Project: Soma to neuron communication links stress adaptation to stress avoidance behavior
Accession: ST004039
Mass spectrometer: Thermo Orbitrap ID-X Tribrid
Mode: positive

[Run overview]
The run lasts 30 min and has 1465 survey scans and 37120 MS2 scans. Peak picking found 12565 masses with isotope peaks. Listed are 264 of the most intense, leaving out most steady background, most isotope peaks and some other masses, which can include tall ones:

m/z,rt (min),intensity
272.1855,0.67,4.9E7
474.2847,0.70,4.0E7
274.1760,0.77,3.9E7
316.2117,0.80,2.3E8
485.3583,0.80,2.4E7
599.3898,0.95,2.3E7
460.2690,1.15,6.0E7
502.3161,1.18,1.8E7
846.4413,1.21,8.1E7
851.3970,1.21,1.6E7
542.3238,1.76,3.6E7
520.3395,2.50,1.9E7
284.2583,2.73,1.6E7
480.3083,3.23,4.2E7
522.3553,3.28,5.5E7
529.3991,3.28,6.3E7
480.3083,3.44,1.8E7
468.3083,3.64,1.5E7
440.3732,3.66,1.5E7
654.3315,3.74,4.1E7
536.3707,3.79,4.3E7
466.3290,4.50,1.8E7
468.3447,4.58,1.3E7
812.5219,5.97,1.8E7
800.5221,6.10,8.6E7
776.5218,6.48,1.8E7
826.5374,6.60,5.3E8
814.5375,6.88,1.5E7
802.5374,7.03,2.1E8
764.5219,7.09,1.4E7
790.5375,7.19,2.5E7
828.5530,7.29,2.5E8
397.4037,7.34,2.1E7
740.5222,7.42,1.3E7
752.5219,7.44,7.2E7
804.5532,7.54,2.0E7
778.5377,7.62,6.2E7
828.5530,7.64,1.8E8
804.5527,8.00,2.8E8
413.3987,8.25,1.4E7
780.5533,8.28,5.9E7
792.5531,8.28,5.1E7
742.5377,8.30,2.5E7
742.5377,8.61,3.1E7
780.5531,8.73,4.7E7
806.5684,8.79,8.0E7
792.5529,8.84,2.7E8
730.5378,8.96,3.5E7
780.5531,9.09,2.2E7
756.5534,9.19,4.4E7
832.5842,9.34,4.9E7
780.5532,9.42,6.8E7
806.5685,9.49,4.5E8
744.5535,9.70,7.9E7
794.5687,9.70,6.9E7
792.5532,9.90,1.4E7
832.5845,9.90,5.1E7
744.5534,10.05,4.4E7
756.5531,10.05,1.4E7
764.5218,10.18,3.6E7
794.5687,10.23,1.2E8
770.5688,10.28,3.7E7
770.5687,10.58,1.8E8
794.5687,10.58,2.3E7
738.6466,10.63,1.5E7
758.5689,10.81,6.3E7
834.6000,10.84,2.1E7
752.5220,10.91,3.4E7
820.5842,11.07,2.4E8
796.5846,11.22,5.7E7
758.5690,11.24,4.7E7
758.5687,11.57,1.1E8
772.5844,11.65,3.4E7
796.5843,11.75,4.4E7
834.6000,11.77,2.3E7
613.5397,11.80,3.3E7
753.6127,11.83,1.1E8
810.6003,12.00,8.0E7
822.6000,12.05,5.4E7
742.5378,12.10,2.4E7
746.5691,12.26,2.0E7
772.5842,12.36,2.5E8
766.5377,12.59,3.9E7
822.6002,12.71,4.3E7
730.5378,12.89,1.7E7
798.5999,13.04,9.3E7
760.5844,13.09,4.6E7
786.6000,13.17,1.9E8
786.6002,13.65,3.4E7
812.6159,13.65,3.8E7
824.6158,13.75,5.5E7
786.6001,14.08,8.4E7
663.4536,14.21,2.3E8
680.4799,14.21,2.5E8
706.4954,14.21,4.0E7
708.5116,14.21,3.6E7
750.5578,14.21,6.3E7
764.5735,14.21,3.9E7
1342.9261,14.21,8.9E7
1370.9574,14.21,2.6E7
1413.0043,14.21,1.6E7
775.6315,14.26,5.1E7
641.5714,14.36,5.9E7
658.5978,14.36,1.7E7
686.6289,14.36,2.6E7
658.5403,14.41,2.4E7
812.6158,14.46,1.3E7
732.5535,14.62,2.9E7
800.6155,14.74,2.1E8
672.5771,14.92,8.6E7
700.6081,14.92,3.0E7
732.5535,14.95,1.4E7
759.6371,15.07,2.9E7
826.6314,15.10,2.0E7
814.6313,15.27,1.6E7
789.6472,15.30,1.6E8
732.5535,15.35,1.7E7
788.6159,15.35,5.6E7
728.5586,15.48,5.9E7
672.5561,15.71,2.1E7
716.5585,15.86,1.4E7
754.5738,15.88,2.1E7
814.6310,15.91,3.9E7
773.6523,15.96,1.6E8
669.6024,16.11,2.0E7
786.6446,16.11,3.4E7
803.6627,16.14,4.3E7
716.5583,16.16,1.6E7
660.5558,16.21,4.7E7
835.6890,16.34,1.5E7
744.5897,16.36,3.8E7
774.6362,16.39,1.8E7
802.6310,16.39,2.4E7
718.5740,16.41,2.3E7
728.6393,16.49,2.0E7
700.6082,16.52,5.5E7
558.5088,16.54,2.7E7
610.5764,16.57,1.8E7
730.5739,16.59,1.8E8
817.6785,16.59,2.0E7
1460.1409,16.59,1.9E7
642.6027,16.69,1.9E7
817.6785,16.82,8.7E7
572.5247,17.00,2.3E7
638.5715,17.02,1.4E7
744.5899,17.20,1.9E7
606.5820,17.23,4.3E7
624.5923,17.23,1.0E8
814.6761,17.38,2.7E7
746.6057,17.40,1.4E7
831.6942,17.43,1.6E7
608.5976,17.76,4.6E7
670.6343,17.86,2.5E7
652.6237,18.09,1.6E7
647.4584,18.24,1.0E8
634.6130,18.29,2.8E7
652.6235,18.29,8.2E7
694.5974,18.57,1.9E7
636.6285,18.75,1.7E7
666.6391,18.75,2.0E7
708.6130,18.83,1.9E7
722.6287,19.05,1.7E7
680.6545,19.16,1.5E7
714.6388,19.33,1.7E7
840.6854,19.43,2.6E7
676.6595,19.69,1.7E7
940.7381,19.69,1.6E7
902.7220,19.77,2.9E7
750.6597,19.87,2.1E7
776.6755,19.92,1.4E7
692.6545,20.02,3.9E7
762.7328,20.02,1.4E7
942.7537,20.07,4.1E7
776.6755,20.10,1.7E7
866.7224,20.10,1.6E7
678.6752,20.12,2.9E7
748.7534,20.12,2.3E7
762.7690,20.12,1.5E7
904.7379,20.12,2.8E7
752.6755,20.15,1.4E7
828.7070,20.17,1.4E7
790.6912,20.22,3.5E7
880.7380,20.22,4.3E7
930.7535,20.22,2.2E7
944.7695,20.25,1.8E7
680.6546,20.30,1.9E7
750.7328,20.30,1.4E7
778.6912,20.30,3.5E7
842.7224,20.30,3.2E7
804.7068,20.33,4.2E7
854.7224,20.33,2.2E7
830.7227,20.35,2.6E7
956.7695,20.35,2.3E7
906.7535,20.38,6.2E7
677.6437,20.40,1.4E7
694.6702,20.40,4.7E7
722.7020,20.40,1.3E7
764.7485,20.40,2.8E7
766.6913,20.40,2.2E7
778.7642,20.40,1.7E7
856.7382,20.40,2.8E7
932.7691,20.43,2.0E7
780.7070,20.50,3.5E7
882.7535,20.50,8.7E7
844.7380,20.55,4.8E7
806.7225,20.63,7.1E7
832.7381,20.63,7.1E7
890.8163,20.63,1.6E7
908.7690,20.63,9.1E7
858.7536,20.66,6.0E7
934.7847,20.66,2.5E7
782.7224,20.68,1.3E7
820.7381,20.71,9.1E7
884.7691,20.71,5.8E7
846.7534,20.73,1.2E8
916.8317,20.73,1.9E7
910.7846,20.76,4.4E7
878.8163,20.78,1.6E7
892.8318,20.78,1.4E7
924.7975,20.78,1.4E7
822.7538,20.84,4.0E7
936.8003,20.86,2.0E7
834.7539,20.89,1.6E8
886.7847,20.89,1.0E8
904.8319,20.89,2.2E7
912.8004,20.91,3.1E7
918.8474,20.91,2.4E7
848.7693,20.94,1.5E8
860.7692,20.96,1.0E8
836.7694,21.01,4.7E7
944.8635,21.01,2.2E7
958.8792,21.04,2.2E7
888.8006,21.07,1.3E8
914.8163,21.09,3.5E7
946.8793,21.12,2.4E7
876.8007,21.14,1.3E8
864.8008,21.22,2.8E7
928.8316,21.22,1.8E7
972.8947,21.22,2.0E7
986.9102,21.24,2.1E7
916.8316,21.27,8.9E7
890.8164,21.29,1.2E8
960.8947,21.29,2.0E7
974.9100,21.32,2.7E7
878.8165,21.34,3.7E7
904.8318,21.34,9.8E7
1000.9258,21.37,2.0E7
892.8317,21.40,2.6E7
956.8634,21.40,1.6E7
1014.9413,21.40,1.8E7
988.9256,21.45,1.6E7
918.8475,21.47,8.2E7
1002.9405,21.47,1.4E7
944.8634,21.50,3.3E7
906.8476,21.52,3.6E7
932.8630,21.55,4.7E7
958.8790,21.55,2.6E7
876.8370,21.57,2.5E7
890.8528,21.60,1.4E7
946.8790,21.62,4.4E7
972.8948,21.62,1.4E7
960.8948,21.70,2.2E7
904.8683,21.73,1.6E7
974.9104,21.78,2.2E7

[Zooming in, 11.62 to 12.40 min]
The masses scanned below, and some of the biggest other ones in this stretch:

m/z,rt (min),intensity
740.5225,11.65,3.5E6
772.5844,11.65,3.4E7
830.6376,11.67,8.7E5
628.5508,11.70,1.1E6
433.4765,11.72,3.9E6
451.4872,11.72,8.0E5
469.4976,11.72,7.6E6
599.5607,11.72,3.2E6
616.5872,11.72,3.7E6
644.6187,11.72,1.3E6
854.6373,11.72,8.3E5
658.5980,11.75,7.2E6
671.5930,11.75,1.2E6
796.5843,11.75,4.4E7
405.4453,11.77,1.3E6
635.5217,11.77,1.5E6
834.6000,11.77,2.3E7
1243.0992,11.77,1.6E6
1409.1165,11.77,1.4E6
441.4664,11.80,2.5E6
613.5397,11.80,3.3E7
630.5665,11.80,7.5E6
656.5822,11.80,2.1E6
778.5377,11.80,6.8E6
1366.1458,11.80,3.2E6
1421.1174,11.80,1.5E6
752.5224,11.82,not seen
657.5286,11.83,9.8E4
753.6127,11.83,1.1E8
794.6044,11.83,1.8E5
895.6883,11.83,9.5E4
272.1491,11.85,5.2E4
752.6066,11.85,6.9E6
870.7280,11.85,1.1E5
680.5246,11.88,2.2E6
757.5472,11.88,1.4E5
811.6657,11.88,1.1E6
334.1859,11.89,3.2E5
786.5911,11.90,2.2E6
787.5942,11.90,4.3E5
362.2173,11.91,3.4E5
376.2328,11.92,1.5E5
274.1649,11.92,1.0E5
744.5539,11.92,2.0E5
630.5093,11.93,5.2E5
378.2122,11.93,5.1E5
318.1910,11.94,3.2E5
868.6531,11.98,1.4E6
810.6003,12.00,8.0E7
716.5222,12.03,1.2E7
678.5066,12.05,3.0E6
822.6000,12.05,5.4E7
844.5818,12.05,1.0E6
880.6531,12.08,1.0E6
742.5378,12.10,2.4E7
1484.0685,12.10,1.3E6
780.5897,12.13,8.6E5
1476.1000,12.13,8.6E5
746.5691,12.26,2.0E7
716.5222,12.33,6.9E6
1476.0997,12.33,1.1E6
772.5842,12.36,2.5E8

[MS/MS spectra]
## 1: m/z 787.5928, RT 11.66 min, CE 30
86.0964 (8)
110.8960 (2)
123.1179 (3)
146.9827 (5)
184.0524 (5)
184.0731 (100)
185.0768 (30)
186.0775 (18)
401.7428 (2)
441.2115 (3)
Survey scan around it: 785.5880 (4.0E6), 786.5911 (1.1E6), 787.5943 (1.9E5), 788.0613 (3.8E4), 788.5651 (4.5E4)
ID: Tentatively the lipid PC 33:1 (C41H80NO8P, [M+CH3CN+H]+). This ion alone may not settle the call.
Peaks:
m/z 184.0731 C5H15NO4P+
m/z 86.0964 C5H12N+

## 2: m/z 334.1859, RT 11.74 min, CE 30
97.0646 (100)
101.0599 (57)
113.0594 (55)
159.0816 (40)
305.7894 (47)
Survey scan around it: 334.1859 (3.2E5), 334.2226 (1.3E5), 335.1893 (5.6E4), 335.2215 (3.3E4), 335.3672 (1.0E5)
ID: Ion formula probably C15H28NO7+.
Peaks:
m/z 113.0594 C6H9O2+
m/z 101.0599 C5H9O2+
m/z 97.0646 C6H9O+

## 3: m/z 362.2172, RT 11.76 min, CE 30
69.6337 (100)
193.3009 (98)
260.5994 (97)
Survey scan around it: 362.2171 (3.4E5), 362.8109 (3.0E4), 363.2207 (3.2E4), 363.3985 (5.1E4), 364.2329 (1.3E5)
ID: Ion formula probably C17H32NO7+. This scan alone may not settle the call. Much of the strong signal is not assigned to this ion.

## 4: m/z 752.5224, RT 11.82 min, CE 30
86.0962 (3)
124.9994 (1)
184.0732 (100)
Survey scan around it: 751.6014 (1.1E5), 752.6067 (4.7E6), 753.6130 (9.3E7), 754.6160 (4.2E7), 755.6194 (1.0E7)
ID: [M+H]+ of PC 34:5, C42H74NO8P.
Peaks:
m/z 184.0732 C5H15NO4P+

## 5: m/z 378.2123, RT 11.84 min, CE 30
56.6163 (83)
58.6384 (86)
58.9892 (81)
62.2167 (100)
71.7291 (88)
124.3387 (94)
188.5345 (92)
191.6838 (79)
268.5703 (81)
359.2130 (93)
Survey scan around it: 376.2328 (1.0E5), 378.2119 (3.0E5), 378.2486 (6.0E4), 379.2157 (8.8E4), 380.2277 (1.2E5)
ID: Ion formula probably C17H32NO8+. This scan alone may not settle the call. Much of the strong signal is not assigned to this ion.

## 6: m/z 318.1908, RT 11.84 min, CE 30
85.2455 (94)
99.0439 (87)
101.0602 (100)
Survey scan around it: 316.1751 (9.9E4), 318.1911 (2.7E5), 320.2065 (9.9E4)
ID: Ion formula probably C15H28NO6+. This scan alone may not settle the call.
Peaks:
m/z 101.0602 C5H9O2+
m/z 99.0439 C5H7O2+

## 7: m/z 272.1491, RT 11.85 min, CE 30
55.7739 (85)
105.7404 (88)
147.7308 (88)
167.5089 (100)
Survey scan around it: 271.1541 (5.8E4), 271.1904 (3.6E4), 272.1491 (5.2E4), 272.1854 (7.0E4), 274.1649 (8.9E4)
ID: The ion is C13H22NO5+. This scan alone may not settle the call. Much of the strong signal is not assigned to this ion. The spectrum may be mixed.

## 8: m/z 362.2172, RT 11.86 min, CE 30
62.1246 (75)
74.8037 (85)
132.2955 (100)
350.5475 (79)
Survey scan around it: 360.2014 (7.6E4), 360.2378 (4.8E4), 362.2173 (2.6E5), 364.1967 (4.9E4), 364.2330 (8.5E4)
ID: Ion formula probably C17H32NO7+. This scan alone may not settle the call. Much of the strong signal is not assigned to this ion.

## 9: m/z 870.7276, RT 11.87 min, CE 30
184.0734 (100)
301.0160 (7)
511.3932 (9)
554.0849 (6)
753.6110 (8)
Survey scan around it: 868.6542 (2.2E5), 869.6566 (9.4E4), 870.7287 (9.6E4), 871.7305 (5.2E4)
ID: Ion formula probably C51H101NO7P+. This scan alone may not settle the call.
Peaks:
m/z 184.0734 C5H15NO4P+

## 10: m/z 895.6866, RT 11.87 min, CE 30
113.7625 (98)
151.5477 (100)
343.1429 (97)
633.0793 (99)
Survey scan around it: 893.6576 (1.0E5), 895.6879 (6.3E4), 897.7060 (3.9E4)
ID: Ion formula probably C51H96N2O8P+. This scan alone may not settle the call. Much of the strong signal is not assigned to this ion.

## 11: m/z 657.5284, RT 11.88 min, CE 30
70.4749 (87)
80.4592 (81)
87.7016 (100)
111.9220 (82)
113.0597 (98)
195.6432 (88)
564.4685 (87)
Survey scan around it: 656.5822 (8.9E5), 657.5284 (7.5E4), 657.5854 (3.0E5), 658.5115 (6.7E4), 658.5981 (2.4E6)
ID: Ion formula probably C41H70NO5+. What was isolated is the M+1 isotope of that ion. The spectrum may be mixed.

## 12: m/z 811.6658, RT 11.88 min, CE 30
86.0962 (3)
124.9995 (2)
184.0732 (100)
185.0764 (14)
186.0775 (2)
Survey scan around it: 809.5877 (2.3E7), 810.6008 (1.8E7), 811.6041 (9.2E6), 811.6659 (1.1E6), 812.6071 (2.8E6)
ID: Tentatively the lipid SM 42:3;O2 (C47H91N2O6P, [M+H]+). The spectrum may be mixed.
Peaks:
m/z 184.0732 C5H15NO4P+

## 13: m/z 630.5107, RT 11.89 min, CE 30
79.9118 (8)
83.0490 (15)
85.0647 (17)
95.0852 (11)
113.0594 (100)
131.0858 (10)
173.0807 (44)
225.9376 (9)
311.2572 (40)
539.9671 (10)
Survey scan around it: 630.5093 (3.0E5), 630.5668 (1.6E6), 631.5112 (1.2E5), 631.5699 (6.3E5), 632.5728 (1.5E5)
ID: Ion formula probably C39H68NO5+. This scan alone may not settle the call. The spectrum may be mixed.
Peaks:
m/z 311.2572 C19H35O3+
m/z 173.0807 C8H13O4+
m/z 131.0858 C10H11+
m/z 113.0594 C6H9O2+
m/z 95.0852 C7H11+
m/z 85.0647 C5H9O+
m/z 83.0490 C5H7O+

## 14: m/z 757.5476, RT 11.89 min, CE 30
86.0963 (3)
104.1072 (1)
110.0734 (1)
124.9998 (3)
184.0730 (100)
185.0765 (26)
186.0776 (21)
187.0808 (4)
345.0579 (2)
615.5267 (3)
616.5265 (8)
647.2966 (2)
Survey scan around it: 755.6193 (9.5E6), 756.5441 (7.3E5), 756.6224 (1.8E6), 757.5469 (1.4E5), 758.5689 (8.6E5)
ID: Ion formula probably C41H78N2O8P+. This ion alone may not settle the call. The spectrum may be mixed.
Peaks:
m/z 184.0730 C5H15NO4P+

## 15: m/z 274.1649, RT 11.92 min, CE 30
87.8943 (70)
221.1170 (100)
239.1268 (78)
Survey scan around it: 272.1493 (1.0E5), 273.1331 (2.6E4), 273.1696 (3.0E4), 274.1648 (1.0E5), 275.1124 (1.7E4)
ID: Ion formula probably C13H24NO5+.
Peaks:
m/z 239.1268 C13H19O4+
m/z 221.1170 C13H17O3+

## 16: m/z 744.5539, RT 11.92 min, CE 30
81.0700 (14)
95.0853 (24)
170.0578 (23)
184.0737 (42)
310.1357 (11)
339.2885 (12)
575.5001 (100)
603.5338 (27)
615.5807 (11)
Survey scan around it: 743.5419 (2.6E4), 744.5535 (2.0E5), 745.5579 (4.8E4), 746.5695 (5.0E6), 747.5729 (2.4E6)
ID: The ion is C41H79NO8P+. Class: Glycerophospholipids.
Peaks:
m/z 603.5338 C39H71O4+
m/z 339.2885 C21H39O3+
m/z 184.0737 C5H15NO4P+
m/z 170.0578 C4H13NO4P+
m/z 95.0853 C7H11+
m/z 81.0700 C6H9+

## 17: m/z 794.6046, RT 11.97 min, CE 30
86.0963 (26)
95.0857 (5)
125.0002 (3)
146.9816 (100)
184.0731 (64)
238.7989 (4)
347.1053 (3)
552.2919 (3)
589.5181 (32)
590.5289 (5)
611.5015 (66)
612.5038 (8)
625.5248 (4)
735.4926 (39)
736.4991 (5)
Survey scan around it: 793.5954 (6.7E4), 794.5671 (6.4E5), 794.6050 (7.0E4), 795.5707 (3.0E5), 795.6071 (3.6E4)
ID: The ion is C46H85NO7P+. Class: Glycerophospholipids. This scan alone may not settle the call. The spectrum may be mixed.
Peaks:
m/z 589.5181 C38H69O4+
m/z 184.0731 C5H15NO4P+
m/z 95.0857 C7H11+
m/z 86.0963 C5H12N+

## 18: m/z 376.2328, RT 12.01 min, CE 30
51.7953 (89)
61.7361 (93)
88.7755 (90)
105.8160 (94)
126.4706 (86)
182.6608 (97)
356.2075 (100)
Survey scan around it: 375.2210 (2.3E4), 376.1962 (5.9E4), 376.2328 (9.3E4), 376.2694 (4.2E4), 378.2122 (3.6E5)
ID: Ion formula probably C18H34NO7+. This scan alone may not settle the call. Much of the strong signal is not assigned to this ion. The spectrum may be mixed.

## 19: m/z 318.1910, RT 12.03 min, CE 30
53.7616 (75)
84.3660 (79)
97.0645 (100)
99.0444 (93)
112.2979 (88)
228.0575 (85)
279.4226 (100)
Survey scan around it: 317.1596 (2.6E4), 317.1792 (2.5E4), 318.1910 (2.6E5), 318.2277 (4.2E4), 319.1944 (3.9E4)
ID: The ion is C15H28NO6+. Much of the strong signal is not assigned to this ion.

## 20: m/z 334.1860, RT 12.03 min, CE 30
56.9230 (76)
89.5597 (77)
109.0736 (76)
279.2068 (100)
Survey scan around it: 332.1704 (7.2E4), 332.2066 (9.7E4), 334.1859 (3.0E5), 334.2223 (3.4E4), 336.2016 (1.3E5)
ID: Ion formula probably C15H28NO7+. This scan alone may not settle the call. Much of the strong signal is not assigned to this ion.

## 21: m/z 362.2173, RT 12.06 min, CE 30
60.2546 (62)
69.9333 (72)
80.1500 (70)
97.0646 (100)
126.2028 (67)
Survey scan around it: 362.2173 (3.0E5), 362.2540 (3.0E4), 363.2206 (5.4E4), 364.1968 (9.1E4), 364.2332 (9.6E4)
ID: The ion is C17H32NO7+. This scan alone may not settle the call. Much of the strong signal is not assigned to this ion.

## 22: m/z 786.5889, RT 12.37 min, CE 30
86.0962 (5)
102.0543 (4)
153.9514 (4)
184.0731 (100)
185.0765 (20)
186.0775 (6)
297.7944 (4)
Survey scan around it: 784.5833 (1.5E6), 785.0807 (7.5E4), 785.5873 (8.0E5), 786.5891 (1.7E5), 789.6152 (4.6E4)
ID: Tentatively the lipid PC 36:3 (C44H82NO8P, [M+H]+). What was isolated is the M+2 isotope of that ion.

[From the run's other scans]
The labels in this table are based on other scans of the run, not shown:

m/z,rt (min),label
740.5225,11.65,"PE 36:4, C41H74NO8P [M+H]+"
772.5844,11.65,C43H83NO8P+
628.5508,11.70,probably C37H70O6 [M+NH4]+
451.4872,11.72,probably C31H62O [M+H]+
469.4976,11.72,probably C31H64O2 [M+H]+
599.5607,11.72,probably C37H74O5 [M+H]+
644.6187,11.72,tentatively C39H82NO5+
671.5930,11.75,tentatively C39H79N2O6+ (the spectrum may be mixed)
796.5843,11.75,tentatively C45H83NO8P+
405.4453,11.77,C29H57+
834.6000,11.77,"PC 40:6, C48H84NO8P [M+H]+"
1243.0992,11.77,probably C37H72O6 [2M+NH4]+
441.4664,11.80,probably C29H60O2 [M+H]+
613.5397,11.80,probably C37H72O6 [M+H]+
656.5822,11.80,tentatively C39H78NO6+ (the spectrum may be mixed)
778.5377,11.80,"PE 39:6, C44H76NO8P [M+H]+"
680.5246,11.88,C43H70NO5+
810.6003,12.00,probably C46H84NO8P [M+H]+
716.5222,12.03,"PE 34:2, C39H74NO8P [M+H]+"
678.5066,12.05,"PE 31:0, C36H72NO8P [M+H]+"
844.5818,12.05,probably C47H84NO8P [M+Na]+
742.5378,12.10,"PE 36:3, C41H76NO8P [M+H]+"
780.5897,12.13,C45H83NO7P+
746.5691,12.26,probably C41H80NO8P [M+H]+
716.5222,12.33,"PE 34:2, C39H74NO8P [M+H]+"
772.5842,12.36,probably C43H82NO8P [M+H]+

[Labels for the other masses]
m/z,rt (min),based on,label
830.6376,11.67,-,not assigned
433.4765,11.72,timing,probably [M+H-2H2O]+ of the molecule that gives 469.4976 (C31H64O2)
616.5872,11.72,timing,probably [M+NH4]+ of the molecule that gives 599.5607 (C37H74O5)
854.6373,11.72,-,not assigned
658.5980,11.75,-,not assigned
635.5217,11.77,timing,probably [M+Na]+ of the molecule that gives 613.5397 (C37H72O6)
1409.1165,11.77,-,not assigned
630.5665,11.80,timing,probably [M+NH4]+ of the molecule that gives 613.5397 (C37H72O6)
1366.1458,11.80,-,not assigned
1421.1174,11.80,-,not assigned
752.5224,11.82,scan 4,"PC 34:5, C42H74NO8P [M+H]+ (not in the survey scan, so doubtful)"
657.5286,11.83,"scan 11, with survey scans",probably an isotope peak of 656.5245
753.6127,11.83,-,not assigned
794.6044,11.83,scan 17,probably C46H85NO7P+ (the spectrum may be mixed)
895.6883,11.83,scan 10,tentatively C51H96N2O8P+ (the spectrum may be mixed)
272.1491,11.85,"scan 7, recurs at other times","probably C13H22NO5+ (the spectrum may be mixed) (perhaps background, or a peak's tail)"
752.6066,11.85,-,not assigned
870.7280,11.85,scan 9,tentatively C51H101NO7P+
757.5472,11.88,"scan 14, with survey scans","probably an isotope peak of 754.5377, and not the ion that its scan alone suggests"
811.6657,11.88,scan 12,"tentatively SM 42:3;O2, C47H91N2O6P [M+H]+ (the spectrum may be mixed)"
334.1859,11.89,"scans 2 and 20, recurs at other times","tentatively C15H28NO7+ (perhaps background, or a peak's tail)"
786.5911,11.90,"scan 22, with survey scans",probably an isotope peak of 784.5844
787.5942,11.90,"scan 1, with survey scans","probably an isotope peak of 784.5844, and not the ion that its scan alone suggests"
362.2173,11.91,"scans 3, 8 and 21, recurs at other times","tentatively C17H32NO7+ (the spectrum may be mixed) (perhaps background, or a peak's tail)"
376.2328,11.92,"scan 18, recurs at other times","tentatively C18H34NO7+ (the spectrum may be mixed) (perhaps background, or a peak's tail)"
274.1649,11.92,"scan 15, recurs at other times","tentatively C13H24NO5+ (perhaps background, or a peak's tail)"
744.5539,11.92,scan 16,C41H79NO8P+
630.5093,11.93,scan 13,tentatively C39H68NO5+ (the spectrum may be mixed)
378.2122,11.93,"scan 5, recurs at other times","tentatively C17H32NO8+ (the spectrum may be mixed) (perhaps background, or a peak's tail)"
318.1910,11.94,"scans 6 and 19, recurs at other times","tentatively C15H28NO6+ (perhaps background, or a peak's tail)"
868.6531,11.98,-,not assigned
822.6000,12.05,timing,probably [M+H]+ of the molecule that gives 844.5818 (C47H84NO8P)
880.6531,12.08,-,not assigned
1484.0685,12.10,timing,probably [2M+H]+ of the molecule that gives 742.5378 (PE 36:3)
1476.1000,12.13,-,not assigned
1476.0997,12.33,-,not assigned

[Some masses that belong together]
- At 11.72 min, 2 masses probably come from one molecule, C31H64O2: 469.4976 [M+H]+ and 433.4765 [M+H-2H2O]+.
- At 11.72 min, 2 masses probably come from one molecule, C37H74O5: 599.5607 [M+H]+ and 616.5872 [M+NH4]+.
- At 11.80 min, 3 masses probably come from one molecule, C37H72O6: 613.5397 [M+H]+, 635.5217 [M+Na]+ and 630.5665 [M+NH4]+.
- At 12.05 min, 2 masses probably come from one molecule, C47H84NO8P: 844.5818 [M+Na]+ and 822.6000 [M+H]+.
- At 12.10 min, 2 masses probably come from one molecule, PE 36:3 (C41H76NO8P): 742.5378 [M+H]+ and 1484.0685 [2M+H]+.